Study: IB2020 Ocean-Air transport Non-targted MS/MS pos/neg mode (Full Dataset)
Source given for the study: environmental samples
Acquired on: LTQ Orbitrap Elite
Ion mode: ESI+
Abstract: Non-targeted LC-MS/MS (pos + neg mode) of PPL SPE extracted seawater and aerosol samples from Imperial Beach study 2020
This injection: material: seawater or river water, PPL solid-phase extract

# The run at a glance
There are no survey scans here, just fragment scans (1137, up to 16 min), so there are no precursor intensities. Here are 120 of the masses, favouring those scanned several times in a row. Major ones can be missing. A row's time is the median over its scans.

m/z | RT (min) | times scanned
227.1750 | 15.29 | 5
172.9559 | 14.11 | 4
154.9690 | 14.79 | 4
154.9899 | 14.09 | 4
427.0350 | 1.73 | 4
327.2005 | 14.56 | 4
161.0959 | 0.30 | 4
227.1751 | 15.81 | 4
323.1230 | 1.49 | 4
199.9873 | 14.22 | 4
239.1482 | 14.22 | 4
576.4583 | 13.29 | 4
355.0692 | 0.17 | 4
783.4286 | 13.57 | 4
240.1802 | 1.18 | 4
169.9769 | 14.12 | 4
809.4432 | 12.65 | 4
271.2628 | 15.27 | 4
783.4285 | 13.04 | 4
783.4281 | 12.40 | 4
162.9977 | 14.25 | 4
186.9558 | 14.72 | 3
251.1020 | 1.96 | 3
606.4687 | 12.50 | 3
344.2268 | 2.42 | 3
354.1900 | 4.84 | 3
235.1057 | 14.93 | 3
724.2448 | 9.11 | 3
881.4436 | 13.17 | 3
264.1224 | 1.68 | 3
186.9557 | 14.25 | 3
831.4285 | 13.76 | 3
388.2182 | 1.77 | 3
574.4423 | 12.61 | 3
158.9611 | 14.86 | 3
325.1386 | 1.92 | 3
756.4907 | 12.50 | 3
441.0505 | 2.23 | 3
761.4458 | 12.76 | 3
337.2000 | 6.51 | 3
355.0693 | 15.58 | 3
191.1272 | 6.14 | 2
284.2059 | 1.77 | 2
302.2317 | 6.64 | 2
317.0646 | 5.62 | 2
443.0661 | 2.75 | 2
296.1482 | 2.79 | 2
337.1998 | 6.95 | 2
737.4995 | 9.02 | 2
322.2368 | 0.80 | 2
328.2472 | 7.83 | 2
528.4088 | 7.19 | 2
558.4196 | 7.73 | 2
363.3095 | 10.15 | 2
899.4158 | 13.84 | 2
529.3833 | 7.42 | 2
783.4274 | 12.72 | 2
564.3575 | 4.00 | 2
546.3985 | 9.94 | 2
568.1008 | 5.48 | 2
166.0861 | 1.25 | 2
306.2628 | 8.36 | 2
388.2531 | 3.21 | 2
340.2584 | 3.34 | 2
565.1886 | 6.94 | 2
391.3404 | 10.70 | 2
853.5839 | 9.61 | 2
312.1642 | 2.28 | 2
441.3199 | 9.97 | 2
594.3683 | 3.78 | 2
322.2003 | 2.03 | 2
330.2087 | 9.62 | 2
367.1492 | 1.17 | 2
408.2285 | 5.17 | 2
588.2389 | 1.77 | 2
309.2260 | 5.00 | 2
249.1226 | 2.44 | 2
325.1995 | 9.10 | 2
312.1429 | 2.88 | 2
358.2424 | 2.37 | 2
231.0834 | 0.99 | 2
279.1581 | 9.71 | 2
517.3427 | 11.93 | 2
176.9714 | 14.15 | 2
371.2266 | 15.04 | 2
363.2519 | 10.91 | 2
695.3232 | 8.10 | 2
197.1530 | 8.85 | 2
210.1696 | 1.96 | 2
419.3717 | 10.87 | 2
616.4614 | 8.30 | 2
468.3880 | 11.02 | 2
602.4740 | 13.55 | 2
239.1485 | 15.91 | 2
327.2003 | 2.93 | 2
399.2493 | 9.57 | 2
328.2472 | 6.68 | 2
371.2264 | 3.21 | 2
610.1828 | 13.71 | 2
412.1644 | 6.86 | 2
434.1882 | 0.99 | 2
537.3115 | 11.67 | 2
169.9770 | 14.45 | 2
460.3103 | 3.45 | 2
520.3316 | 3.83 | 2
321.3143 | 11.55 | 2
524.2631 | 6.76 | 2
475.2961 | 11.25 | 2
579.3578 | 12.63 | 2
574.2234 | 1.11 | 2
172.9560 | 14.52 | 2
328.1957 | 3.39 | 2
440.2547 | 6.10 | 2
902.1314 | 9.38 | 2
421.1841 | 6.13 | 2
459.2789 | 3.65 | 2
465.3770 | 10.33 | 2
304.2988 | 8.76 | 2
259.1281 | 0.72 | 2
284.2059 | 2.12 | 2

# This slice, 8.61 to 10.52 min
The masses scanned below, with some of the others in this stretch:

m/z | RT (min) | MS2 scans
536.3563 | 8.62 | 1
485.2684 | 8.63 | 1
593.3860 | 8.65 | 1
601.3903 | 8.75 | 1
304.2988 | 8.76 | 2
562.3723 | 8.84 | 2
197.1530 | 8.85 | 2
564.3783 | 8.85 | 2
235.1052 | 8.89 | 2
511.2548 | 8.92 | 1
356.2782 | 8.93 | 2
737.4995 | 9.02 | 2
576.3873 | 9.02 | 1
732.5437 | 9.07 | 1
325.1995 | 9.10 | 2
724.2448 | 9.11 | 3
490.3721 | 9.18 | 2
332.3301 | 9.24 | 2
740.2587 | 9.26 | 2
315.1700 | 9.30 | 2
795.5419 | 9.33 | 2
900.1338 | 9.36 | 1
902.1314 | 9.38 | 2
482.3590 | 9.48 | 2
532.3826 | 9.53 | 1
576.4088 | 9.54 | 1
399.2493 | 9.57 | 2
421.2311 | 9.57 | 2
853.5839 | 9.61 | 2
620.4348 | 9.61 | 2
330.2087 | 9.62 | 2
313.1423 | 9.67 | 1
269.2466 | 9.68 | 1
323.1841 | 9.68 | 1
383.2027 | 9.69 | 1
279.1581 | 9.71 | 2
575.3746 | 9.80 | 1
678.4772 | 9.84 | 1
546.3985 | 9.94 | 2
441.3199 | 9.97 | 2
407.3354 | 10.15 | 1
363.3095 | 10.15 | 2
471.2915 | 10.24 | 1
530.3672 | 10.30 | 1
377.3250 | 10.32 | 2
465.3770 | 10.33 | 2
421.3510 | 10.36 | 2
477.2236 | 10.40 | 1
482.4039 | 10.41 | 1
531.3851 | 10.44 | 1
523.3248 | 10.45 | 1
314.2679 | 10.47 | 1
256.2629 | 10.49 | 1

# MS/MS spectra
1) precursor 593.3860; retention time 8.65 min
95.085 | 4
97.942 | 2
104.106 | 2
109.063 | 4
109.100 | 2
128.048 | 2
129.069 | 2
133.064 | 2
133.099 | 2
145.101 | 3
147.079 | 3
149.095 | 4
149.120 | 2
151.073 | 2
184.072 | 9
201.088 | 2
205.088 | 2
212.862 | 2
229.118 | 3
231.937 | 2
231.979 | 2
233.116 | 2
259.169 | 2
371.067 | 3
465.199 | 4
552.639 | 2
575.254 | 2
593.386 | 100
Fragments with one fitting formula: 149.095 C10H13O+, 145.101 C11H13+, 129.069 C10H9+, 109.100 C8H13+, 104.106 C5H14NO+, 95.085 C7H11+. No confident formula. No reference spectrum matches.

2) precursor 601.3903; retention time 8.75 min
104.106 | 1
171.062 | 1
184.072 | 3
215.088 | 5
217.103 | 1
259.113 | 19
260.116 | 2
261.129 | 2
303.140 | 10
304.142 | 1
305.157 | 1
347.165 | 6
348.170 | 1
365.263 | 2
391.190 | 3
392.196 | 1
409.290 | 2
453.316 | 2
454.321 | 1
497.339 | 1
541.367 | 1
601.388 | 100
Fragments with one fitting formula: 104.106 C5H14NO+. No confident formula. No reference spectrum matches.

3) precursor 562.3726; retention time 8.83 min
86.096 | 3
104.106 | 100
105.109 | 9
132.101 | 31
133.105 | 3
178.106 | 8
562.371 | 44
Likely LDGCC 22:6, CCC=CCC=CCC=CCC=CCC=CCC=CCCC(=O)OCC(O)COC(OCC[N+](C)(C)C)C(=O)[O-] or a close isomer (C32H51NO7, [M+H]+).
Peak formulas, by exact mass: 562.371 C32H52NO7+ (precursor); 178.106 C7H16NO4+; 132.101 C6H14NO2+; 104.106 C5H14NO+

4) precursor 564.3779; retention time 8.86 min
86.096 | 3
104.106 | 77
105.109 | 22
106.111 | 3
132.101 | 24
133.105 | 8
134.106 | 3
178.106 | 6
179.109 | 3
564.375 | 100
Fragments with one fitting formula: 132.101 C6H14NO2+, 104.106 C5H14NO+. No confident formula. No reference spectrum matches.

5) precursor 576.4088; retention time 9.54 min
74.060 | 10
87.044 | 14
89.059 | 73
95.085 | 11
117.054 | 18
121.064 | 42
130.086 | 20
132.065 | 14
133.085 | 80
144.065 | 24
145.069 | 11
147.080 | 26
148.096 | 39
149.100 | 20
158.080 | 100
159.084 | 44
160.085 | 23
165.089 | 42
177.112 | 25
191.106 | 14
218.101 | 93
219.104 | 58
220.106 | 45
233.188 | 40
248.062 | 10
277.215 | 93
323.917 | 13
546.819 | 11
Best ion formula, uncertain: C30H58NO9+.
Peak formulas, by exact mass: 277.215 C18H29O2+; 233.188 C16H25O+; 218.101 C9H16NO5+; 191.106 C12H15O2+; 177.112 C8H17O4+; 165.089 C10H13O2+; 158.080 C7H12NO3+; 147.080 C10H11O+; 133.085 C6H13O3+; 121.064 C8H9O+; 117.054 C5H9O3+; 95.085 C7H11+; 89.059 C4H9O2+; 87.044 C4H7O2+

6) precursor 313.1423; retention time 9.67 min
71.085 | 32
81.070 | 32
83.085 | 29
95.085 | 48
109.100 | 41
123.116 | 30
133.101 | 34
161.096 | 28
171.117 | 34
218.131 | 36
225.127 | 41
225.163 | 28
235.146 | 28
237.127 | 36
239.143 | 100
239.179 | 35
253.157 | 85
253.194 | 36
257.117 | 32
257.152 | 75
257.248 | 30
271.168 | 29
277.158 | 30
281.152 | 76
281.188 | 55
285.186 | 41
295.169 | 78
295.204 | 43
Best ion formula, uncertain: C19H21O4+.

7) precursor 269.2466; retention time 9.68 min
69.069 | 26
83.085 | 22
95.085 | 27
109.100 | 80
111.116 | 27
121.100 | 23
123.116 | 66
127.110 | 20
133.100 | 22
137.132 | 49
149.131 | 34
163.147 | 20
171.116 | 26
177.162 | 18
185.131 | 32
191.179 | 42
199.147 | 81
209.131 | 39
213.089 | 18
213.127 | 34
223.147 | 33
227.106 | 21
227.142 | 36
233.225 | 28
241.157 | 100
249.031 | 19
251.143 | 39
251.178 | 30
Composition C17H33O2+; not identified further. This scan alone may not settle the call.

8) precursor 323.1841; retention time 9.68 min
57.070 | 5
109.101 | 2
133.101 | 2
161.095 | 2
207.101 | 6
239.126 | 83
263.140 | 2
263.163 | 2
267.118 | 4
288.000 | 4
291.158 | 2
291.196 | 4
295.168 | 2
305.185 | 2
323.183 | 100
Best ion formula, uncertain: C18H27O5+.
Peak formulas, by exact mass: 323.183 C18H27O5+ (precursor); 239.126 C13H19O4+ (C5H8O lost); 207.101 C12H15O3+; 57.070 C4H9+
Candidates for C18H26O5 [M+H]+, with the chance of each: C=C1CC2(COC(=O)C(C)(C)C)CC1C(=O)CC2CC(=O)OC: 0.06; COC(=O)CCCC=CCC1=CC(OC2CCCCO2)CC1=O: 0.04; not listed: 0.90

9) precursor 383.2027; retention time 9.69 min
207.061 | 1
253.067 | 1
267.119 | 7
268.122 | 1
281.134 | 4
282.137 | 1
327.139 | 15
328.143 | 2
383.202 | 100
Likely Tributyl citrate, CCCCOC(=O)CC(O)(CC(=O)OCCCC)C(=O)OCCCC (C18H32O7, [M+Na]+). Likely class: Carboxylic acids and derivatives.
Peak formulas, by exact mass: 383.202 C18H32NaO7+ (precursor); 327.139 C14H24NaO7+ (C4H8 lost); 281.134 C13H22NaO5+; 267.119 C12H20NaO5+
Candidates for C18H32O7 [M+Na]+, with the chance of each: Tributyl citrate, CCCCOC(=O)CC(O)(CC(=O)OCCCC)C(=O)OCCCC: 0.86; tris(2-methylpropyl) 2-hydroxypropane-1,2,3-tricarboxylate, CC(C)COC(=O)CC(O)(CC(=O)OCC(C)C)C(=O)OCC(C)C: 0.06; not listed: 0.08

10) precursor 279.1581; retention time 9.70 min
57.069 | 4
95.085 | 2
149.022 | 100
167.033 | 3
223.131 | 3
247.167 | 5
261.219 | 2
C16H23O4+; most likely C16H22O4 as [M+H]+. No structure assigned. Likely class: Benzene and substituted derivatives.
Peak formulas, by exact mass: 149.022 C8H5O3+

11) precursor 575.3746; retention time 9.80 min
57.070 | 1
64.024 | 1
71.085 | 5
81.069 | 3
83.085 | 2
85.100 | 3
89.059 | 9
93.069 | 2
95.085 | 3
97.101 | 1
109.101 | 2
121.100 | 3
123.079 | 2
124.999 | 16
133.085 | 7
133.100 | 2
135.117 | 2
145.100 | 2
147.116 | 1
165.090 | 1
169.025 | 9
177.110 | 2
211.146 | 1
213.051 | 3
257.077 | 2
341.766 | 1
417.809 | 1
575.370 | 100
Tentatively CCCCCCCCCCCC(=O)OCCOCCOCCOCCOCCOCCOCCOCCO or a related isomer (C28H56O10, [M+Na]+). Likely class: Fatty Acyls. Another ion of the same compound would help confirm this.
Peak formulas, by exact mass: 575.370 C28H56NaO10+ (precursor); 177.110 C8H17O4+; 165.090 C10H13O2+; 147.116 C11H15+; 145.100 C11H13+; 135.117 C10H15+; 133.100 C10H13+; 133.085 C6H13O3+; 121.100 C9H13+; 109.101 C8H13+; 97.101 C7H13+; 95.085 C7H11+; 93.069 C7H9+; 89.059 C4H9O2+; 85.100 C6H13+; 83.085 C6H11+; 81.069 C6H9+; 71.085 C5H11+; 57.070 C4H9+

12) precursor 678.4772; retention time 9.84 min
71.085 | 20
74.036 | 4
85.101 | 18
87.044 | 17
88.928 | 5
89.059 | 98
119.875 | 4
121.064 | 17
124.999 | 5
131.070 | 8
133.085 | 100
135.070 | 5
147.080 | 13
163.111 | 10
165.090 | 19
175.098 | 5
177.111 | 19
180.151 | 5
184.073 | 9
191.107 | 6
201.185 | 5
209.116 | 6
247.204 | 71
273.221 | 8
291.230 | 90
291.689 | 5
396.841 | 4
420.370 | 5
Tentatively CCCCCCCCCc1ccc(OCCOCCOCCOCCOCCOCCOCCOCCOCCOCCO)cc1 or a related isomer (C35H64O11, [M+NH4]+).
Peak formulas, by exact mass: 291.230 C19H31O2+; 247.204 C17H27O+; 209.116 C12H17O3+; 177.111 C8H17O4+; 165.090 C10H13O2+; 163.111 C11H15O+; 147.080 C10H11O+; 133.085 C6H13O3+; 131.070 C6H11O3+; 121.064 C8H9O+; 89.059 C4H9O2+; 87.044 C4H7O2+; 85.101 C6H13+; 71.085 C5H11+
Candidates for C35H64O11 [M+NH4]+, with the chance of each: CCCCCCCCCc1ccc(OCCOCCOCCOCCOCCOCCOCCOCCOCCOCCO)cc1: 0.17; CCCCCCC(C)(C)c1ccc(OCCOCCOCCOCCOCCOCCOCCOCCOCCOCCO)cc1: 0.14; CC(C)CC(C)CC(C)c1ccc(OCCOCCOCCOCCOCCOCCOCCOCCOCCOCCO)cc1: 0.06; not listed: 0.63

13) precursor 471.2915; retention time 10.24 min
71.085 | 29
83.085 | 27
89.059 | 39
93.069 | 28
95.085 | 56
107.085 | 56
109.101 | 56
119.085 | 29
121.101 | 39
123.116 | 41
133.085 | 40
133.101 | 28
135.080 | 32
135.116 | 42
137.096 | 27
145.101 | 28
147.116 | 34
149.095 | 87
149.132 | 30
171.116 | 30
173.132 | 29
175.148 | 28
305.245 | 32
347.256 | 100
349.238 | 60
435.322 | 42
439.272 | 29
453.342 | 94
Tentatively CCCCCCCCCCCC(=O)OCCOCCOCCOCCOCCC(=O)O or a related isomer (C23H44O8, [M+Na]+). Another ion of the same compound would help confirm this.
Peak formulas, by exact mass: 347.256 C22H35O3+; 305.245 C20H33O2+; 175.148 C13H19+; 173.132 C13H17+; 171.116 C13H15+; 149.132 C11H17+; 149.095 C10H13O+; 147.116 C11H15+; 145.101 C11H13+; 137.096 C9H13O+; 135.116 C10H15+; 135.080 C9H11O+; 133.101 C10H13+; 133.085 C6H13O3+; 123.116 C9H15+; 121.101 C9H13+; 119.085 C9H11+; 109.101 C8H13+; 107.085 C8H11+; 95.085 C7H11+; 93.069 C7H9+; 89.059 C4H9O2+; 83.085 C6H11+; 71.085 C5H11+

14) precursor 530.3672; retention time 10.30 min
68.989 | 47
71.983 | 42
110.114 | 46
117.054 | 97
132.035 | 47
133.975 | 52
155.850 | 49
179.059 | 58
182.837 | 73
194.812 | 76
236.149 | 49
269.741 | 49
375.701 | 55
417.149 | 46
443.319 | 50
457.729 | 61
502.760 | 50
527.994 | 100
Best ion formula, uncertain: C28H52NO8+. This scan alone may not settle the call.

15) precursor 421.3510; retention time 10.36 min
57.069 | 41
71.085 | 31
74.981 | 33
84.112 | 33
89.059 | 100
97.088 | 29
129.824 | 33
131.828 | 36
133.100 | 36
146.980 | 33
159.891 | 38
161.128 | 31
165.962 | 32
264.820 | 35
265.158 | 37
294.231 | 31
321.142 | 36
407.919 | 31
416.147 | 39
Composition C23H49O6+; not identified further. This scan alone may not settle the call.

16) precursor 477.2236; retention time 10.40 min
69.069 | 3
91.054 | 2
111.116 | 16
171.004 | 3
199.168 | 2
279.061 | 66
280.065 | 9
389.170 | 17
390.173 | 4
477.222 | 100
Tentatively CC(C)C(=O)OCC(C)(C)C(OC(=O)c1ccccc1C(=O)OCc1ccccc1)C(C)C or a related isomer (C27H34O6, [M+Na]+). Likely class: Benzene and substituted derivatives.
Peak formulas, by exact mass: 477.222 C27H34NaO6+ (precursor); 389.170 C23H26NaO4+ (C4H8O2 lost); 279.061 C15H12NaO4+; 111.116 C8H15+; 69.069 C5H9+

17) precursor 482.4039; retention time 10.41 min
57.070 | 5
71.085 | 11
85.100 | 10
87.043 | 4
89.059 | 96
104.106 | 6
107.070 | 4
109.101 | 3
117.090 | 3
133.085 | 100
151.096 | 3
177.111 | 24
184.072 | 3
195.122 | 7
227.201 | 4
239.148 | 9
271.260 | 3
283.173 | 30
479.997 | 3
C25H56NO7+; most likely C25H52O7 as [M+NH4]+. No structure assigned. Likely class: Organooxygen compounds.
Peak formulas, by exact mass: 283.173 C12H27O7+; 239.148 C10H23O6+; 195.122 C8H19O5+; 85.100 C6H13+; 71.085 C5H11+; 57.070 C4H9+
Candidates for C25H52O7 [M+NH4]+, with the chance of each: CCCCCCCCCCCCCOCCOCCOCCOCCOCCOCCO: 0.27; CCCCCCCCCCCC(C)OCCOCCOCCOCCOCCOCCO (in silico): 0.08; not listed: 0.65

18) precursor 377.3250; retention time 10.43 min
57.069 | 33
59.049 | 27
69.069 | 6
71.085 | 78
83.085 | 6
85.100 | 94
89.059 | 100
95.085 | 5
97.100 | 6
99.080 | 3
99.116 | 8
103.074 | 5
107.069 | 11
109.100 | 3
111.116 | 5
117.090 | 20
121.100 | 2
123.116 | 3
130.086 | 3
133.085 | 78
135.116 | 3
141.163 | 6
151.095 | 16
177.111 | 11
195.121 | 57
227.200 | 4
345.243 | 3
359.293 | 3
Tentatively 2-[2-[2-(2-tridecoxyethoxy)ethoxy]ethoxy]ethanol, CCCCCCCCCCCCCOCCOCCOCCOCCO or a related isomer (C21H44O5, [M+H]+). Likely class: Organooxygen compounds.
Peak formulas, by exact mass: 195.121 C8H19O5+; 151.095 C6H15O4+; 141.163 C10H21+; 117.090 C6H13O2+; 111.116 C8H15+; 107.069 C4H11O3+; 103.074 C5H11O2+; 99.116 C7H15+; 97.100 C7H13+; 95.085 C7H11+; 85.100 C6H13+; 83.085 C6H11+; 71.085 C5H11+; 69.069 C5H9+; 59.049 C3H7O+; 57.069 C4H9+
Candidates for C21H44O5 [M+H]+, with the chance of each: 2-[2-[2-(2-tridecoxyethoxy)ethoxy]ethoxy]ethanol, CCCCCCCCCCCCCOCCOCCOCCOCCO: 0.35; not listed: 0.65

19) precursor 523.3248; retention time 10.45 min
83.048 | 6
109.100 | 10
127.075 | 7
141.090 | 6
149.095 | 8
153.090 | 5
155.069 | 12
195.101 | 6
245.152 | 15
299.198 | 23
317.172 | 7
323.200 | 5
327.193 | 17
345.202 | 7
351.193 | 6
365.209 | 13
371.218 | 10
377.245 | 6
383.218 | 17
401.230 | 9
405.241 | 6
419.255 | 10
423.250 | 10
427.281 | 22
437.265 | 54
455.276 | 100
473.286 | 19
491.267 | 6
C29H47O8+; most likely C29H46O8 as [M+H]+. No structure assigned.
Peak formulas, by exact mass: 473.286 C28H41O6+; 455.276 C28H39O5+; 437.265 C28H37O4+; 427.281 C27H39O4+; 423.250 C27H35O4+; 419.255 C28H35O3+; 405.241 C27H33O3+; 377.245 C26H33O2+; 299.198 C20H27O2+; 245.152 C16H21O2+; 195.101 C11H15O3+; 155.069 C8H11O3+; 153.090 C9H13O2+; 149.095 C10H13O+; 141.090 C8H13O2+; 127.075 C7H11O2+; 109.100 C8H13+; 83.048 C5H7O+

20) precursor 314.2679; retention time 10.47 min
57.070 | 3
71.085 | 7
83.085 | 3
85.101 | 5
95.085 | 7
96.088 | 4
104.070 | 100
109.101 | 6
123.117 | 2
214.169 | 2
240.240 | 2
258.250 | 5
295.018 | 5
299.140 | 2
Candidate ion formulas, none certain: C18H36NO3+, score 0.91. The first would be C18H35NO3 as [M+H]+. If C18H36NO3+: peaks explained: 109.101 C8H13+, 104.070 C4H10NO2+, 95.085 C7H11+, 85.101 C6H13+, 71.085 C5H11+. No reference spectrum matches.

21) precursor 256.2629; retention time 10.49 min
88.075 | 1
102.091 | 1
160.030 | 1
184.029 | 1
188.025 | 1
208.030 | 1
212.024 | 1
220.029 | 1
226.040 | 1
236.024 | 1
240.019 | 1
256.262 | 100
Best ion formula, uncertain: C16H34NO+. This scan alone may not settle the call.

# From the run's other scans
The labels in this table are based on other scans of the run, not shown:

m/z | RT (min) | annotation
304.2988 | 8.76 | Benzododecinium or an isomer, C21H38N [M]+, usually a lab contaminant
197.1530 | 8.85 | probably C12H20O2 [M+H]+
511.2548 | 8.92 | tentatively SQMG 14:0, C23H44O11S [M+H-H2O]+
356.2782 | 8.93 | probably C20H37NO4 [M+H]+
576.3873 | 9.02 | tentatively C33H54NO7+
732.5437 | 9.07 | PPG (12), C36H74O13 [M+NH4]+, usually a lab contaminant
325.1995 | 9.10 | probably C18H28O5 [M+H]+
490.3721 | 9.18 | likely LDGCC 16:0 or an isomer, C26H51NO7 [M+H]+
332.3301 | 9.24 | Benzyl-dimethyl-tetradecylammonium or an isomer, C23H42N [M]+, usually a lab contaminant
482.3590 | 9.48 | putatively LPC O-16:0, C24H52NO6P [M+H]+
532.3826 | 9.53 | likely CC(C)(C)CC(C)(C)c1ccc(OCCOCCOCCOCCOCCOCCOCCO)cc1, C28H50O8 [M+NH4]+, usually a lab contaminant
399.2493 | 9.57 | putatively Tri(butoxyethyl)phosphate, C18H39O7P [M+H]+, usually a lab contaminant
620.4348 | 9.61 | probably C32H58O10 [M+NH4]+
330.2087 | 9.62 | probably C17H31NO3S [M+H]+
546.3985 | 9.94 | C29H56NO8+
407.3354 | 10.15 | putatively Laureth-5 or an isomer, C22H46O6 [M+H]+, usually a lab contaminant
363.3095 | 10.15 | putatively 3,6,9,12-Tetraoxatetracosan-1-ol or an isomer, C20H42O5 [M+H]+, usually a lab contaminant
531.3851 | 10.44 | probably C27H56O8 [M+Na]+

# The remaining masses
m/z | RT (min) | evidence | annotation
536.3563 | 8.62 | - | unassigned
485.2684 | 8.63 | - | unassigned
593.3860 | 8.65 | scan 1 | unassigned
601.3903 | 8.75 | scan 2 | unassigned
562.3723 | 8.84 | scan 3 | likely LDGCC 22:6 or an isomer, C32H51NO7 [M+H]+
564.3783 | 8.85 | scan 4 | unassigned
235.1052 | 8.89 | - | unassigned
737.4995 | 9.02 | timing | probably [M+Na]+ of the molecule that gives 732.5437 (PPG (12)), usually a lab contaminant
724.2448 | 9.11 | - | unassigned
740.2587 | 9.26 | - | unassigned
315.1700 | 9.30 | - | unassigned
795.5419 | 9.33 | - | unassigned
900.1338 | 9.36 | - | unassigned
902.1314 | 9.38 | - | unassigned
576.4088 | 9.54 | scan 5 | tentatively C30H58NO9+
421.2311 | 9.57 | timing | probably [M+Na]+ of the molecule that gives 399.2493 (putatively Tri(butoxyethyl)phosphate), usually a lab contaminant
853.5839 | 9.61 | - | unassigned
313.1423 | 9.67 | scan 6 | tentatively C19H21O4+
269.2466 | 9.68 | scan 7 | probably C17H33O2+
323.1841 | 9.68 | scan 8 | tentatively C18H27O5+
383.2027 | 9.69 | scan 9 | likely Tributyl citrate, C18H32O7 [M+Na]+, usually a lab contaminant
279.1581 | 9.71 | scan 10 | probably C16H22O4 [M+H]+
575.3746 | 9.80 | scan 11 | tentatively CCCCCCCCCCCC(=O)OCCOCCOCCOCCOCCOCCOCCOCCO or an isomer, C28H56O10 [M+Na]+, usually a lab contaminant
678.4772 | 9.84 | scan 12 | tentatively CCCCCCCCCc1ccc(OCCOCCOCCOCCOCCOCCOCCOCCOCCOCCO)cc1 or an isomer, C35H64O11 [M+NH4]+, usually a lab contaminant
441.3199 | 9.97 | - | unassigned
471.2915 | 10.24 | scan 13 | tentatively CCCCCCCCCCCC(=O)OCCOCCOCCOCCOCCC(=O)O or an isomer, C23H44O8 [M+Na]+, usually a lab contaminant
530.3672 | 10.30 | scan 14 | tentatively C28H52NO8+
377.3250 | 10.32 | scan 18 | tentatively 2-[2-[2-(2-tridecoxyethoxy)ethoxy]ethoxy]ethanol or an isomer, C21H44O5 [M+H]+, usually a lab contaminant
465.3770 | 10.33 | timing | probably [M+H]+ of the molecule that gives 482.4039 (C25H52O7)
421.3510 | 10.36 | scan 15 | probably C23H49O6+
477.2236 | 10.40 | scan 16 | tentatively CC(C)C(=O)OCC(C)(C)C(OC(=O)c1ccccc1C(=O)OCc1ccccc1)C(C)C or an isomer, C27H34O6 [M+Na]+, usually a lab contaminant
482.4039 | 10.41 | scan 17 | probably C25H52O7 [M+NH4]+
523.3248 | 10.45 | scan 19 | probably C29H46O8 [M+H]+
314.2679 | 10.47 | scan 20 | unassigned
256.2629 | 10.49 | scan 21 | tentatively C16H34NO+

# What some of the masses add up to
- At 9.07 min, 2 masses probably come from one molecule, PPG (12) (C36H74O13), usually a lab contaminant: 732.5437 [M+NH4]+ and 737.4995 [M+Na]+.
- At 9.57 min, 2 masses probably come from one molecule, putatively Tri(butoxyethyl)phosphate (C18H39O7P), usually a lab contaminant: 399.2493 [M+H]+ and 421.2311 [M+Na]+.
- At 10.41 min, 2 masses probably come from one molecule, C25H52O7: 482.4039 [M+NH4]+ and 465.3770 [M+H]+.